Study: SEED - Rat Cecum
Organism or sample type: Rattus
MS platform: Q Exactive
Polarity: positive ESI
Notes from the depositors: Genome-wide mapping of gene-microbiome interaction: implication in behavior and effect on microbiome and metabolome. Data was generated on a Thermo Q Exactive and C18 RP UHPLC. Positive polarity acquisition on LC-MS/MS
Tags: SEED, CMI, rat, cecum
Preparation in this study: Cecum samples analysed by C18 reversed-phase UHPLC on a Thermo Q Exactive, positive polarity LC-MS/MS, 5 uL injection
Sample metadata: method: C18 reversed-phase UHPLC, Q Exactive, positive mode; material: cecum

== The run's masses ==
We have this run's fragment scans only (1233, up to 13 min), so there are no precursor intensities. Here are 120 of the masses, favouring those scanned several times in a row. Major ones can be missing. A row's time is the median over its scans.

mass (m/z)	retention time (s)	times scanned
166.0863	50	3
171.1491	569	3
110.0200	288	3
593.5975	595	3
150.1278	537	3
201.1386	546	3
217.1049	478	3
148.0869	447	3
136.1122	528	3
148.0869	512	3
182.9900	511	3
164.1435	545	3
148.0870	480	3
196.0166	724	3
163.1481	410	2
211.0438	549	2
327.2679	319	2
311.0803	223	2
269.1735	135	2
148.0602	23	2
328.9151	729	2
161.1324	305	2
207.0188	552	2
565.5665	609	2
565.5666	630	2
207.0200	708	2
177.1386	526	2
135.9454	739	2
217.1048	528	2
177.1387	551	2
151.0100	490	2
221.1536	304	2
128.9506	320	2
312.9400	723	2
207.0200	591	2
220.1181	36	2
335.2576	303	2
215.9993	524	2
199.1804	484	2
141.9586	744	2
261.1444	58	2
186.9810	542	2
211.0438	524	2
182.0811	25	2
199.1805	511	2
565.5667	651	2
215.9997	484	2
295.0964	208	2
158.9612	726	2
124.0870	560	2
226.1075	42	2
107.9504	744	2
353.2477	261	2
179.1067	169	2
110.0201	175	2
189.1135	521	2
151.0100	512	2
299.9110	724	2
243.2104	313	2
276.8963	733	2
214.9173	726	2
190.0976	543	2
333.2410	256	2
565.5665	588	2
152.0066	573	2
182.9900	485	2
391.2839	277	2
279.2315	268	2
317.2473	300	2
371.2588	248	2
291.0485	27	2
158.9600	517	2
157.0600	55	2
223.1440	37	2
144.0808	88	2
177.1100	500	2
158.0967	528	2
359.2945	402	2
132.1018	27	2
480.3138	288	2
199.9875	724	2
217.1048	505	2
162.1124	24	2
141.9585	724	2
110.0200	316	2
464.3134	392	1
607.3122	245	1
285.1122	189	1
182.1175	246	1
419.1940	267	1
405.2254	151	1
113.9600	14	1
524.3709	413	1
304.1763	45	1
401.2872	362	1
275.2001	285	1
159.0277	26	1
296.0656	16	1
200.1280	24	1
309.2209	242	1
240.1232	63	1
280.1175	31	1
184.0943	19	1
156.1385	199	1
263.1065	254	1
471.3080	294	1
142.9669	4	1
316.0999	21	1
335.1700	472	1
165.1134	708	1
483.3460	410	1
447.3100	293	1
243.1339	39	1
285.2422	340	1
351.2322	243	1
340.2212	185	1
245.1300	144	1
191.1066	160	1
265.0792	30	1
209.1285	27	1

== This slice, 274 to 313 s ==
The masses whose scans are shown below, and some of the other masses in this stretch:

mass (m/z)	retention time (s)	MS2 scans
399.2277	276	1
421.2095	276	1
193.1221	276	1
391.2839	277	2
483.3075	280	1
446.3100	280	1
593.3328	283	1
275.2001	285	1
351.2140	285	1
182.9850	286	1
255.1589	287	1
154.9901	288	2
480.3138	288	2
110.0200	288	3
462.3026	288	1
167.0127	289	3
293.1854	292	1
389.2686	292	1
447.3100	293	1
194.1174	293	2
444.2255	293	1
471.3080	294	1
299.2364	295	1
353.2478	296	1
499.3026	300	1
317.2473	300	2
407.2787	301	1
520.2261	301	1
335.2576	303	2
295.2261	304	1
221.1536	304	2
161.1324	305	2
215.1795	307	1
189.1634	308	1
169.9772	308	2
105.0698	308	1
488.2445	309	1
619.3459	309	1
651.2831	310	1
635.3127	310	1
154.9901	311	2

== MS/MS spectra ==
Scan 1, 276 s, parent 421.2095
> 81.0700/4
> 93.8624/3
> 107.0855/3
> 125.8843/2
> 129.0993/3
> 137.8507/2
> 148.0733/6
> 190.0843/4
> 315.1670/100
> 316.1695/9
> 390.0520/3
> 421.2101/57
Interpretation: Ion C23H30N2NaO4+, likely [M+Na]+ of C23H30N2O4; structure open.
Peak formulas, by exact mass:
  148.0733 C7H11NNaO+
  315.1670 C16H24N2NaO3+
  421.2101 C23H30N2NaO4+ precursor

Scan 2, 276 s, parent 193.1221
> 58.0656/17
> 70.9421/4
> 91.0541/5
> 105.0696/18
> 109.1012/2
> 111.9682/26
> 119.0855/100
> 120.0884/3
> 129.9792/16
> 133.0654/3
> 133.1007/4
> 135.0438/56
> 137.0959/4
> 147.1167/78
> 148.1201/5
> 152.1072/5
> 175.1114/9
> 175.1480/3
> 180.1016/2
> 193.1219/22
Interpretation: Ion C12H17O2+, likely [M+H]+ of C12H16O2; structure open.
Peak formulas, by exact mass:
  91.0541 C7H7+
  105.0696 C8H9+
  119.0855 C9H11+
  135.0438 C8H7O2+
  137.0959 C9H13O+
  147.1167 C11H15+
  175.1114 C12H15O+
  193.1219 C12H17O2+ precursor

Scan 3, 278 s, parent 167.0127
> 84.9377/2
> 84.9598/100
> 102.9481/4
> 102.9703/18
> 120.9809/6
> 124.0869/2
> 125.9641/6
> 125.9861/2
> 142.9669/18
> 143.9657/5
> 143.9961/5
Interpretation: Reads as inorganic or metal-containing ion.

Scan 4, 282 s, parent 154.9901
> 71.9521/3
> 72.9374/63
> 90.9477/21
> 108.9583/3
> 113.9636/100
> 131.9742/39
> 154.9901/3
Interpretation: Reads as inorganic or metal-containing ion.

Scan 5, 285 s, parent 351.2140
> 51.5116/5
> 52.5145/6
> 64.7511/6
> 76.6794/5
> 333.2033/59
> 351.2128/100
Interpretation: Tentative composition C18H32NaO5+. A better scan would help confirm this.
Peak formulas, by exact mass:
  333.2033 C18H30NaO4+
  351.2128 C18H32NaO5+ precursor

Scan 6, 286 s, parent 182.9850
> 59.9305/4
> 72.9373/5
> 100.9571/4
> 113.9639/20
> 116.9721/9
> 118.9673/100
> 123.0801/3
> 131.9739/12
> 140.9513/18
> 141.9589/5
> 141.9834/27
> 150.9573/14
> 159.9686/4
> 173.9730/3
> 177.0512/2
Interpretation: Reads as inorganic or metal-containing ion.

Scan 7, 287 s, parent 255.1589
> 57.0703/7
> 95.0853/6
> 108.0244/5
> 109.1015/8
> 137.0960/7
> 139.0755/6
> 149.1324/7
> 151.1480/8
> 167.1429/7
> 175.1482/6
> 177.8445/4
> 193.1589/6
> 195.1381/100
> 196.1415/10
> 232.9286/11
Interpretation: Ion C14H23O4+, likely [M+H]+ of C14H22O4; structure open.
Peak formulas, by exact mass:
  57.0703 C4H9+
  95.0853 C7H11+
  109.1015 C8H13+
  137.0960 C9H13O+
  139.0755 C8H11O2+
  149.1324 C11H17+
  151.1480 C11H19+
  167.1429 C11H19O+
  175.1482 C13H19+
  193.1589 C13H21O+
  195.1381 C12H19O2+

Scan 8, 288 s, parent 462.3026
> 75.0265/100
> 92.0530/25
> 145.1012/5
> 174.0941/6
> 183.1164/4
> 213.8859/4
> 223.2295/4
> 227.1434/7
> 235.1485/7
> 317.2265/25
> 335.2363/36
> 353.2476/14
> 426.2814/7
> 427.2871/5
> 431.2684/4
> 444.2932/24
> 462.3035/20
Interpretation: Tentatively CSCCNC(=O)CCC(C)C1CCC2C3C(=O)CC4CC(O)CCC4(C)C3CC(O)C12C (C27H45NO4S, [M+H-H2O]+).
Peak formulas, by exact mass:
  75.0265 C3H7S+
  92.0530 C3H10NS+
  145.1012 C11H13+
  174.0941 C8H16NOS+
  183.1164 C14H15+
  227.1434 C16H19O+
  235.1485 C18H19+
  317.2265 C24H29+
  335.2363 C24H31O+
  353.2476 C24H33O2+
  426.2814 C27H40NOS+
  444.2932 C27H42NO2S+
  462.3035 C27H44NO3S+ precursor
Possible structures for C27H45NO4S [M+H-H2O]+ (probability):
  CSCCNC(=O)CCC(C)C1CCC2C3C(=O)CC4CC(O)CCC4(C)C3CC(O)C12C: 0.57
  none of these: 0.43

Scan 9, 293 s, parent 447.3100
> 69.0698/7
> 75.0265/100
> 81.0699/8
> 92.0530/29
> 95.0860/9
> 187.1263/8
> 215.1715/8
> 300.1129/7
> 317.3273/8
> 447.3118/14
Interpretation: Small ions: 95.0860 C7H11+, 81.0699 C6H9+, 69.0698 C5H9+.

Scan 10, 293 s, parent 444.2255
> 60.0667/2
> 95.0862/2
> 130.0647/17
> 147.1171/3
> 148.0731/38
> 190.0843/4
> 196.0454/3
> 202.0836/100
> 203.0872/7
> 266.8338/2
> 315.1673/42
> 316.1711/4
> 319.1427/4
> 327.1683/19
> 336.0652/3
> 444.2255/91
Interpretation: Tentative composition C25H31N3NaO3+.
Peak formulas, by exact mass:
  130.0647 C9H8N+
  148.0731 C7H11NNaO+
  202.0836 C10H13NNaO2+
  315.1673 C16H24N2NaO3+
  327.1683 C17H24N2NaO3+
  444.2255 C25H31N3NaO3+ precursor

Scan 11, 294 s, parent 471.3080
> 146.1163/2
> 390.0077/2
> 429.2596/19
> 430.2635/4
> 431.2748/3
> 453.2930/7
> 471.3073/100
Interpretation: Tentative composition C27H44NaO5+. A better scan would help confirm this.
Peak formulas, by exact mass:
  429.2596 C24H38NaO5+
  471.3073 C27H44NaO5+ precursor

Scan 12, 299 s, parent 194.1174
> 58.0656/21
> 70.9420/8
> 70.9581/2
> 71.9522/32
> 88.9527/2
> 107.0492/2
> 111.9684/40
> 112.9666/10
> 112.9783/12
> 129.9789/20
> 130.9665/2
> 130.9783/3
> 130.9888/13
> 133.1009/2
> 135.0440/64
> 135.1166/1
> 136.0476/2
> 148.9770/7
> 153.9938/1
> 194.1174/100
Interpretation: Ion C11H16NO2+, likely [M]+ of C11H16NO2; structure open.

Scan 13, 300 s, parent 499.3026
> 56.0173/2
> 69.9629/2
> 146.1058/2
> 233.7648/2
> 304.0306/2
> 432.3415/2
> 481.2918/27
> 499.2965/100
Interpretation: Mass differences fit H2O to 481.2918. Tentative formulas, best first: C28H44NaO6+ 0.45; C25H43N2O8+ 0.13.

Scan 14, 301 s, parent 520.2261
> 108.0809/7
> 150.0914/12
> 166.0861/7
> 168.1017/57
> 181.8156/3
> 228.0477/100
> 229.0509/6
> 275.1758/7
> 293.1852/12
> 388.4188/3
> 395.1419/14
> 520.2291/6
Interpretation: Small ions: 150.0914 C9H12NO+, 108.0809 C7H10N+. Tentative formulas, best first: C29H34N3O4S+ 0.46.

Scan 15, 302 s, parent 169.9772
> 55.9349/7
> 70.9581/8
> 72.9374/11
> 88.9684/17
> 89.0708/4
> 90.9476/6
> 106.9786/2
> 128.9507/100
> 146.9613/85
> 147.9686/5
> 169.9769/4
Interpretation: Reads as inorganic or metal-containing ion.

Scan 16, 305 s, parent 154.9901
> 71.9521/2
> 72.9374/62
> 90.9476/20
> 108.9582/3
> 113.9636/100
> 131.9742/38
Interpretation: Reads as inorganic or metal-containing ion.

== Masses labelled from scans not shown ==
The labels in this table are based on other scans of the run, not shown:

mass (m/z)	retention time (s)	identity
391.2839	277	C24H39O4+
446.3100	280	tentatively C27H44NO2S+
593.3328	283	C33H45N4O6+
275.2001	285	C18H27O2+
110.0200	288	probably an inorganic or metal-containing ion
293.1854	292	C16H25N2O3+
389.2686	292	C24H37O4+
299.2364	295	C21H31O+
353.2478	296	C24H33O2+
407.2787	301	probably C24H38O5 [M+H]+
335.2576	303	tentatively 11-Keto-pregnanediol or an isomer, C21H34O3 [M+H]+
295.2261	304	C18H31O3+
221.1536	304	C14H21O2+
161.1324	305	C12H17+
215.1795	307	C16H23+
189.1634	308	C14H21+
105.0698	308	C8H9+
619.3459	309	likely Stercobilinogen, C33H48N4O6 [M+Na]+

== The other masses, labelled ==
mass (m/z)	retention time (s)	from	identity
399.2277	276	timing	probably [M+H]+ of the molecule that gives 421.2095 (C23H30N2O4)
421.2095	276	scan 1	probably C23H30N2O4 [M+Na]+
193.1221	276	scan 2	probably C12H16O2 [M+H]+
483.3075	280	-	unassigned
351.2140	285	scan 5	tentatively C18H32NaO5+
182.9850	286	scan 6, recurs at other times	probably an inorganic or metal-containing ion (perhaps background, or a peak's tail)
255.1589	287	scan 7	probably C14H22O4 [M+H]+
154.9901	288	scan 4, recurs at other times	probably an inorganic or metal-containing ion (perhaps background, or a peak's tail)
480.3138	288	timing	probably [M+H]+ of the molecule that gives 462.3026 (C27H45NO4S)
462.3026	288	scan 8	tentatively CSCCNC(=O)CCC(C)C1CCC2C3C(=O)CC4CC(O)CCC4(C)C3CC(O)C12C, C27H45NO4S [M+H-H2O]+
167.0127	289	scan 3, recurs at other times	probably an inorganic or metal-containing ion (perhaps background, or a peak's tail)
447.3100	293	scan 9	unassigned
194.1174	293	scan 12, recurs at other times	probably C11H16NO2 [M]+ (perhaps background, or a peak's tail)
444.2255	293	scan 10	tentatively C25H31N3NaO3+
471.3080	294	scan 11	tentatively C27H44NaO5+
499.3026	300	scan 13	unassigned
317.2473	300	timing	probably [M+H-H2O]+ of the molecule that gives 335.2576 (tentatively 11-Keto-pregnanediol or an isomer)
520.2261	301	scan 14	unassigned
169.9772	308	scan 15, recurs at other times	probably an inorganic or metal-containing ion (perhaps background, or a peak's tail)
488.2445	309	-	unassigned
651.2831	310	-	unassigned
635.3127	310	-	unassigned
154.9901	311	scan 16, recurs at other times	probably an inorganic or metal-containing ion (perhaps background, or a peak's tail)

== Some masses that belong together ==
- At 276 s, 2 masses probably come from one molecule, C23H30N2O4: 421.2095 [M+Na]+ and 399.2277 [M+H]+.
- At 288 s, 2 masses probably come from one molecule, tentatively CSCCNC(=O)CCC(C)C1CCC2C3C(=O)CC4CC(O)CCC4(C)C3CC(O)C12C (C27H45NO4S): 462.3026 [M+H-H2O]+ and 480.3138 [M+H]+.
- At 303 s, 2 masses probably come from one molecule, tentatively 11-Keto-pregnanediol or an isomer (C21H34O3): 335.2576 [M+H]+ and 317.2473 [M+H-H2O]+.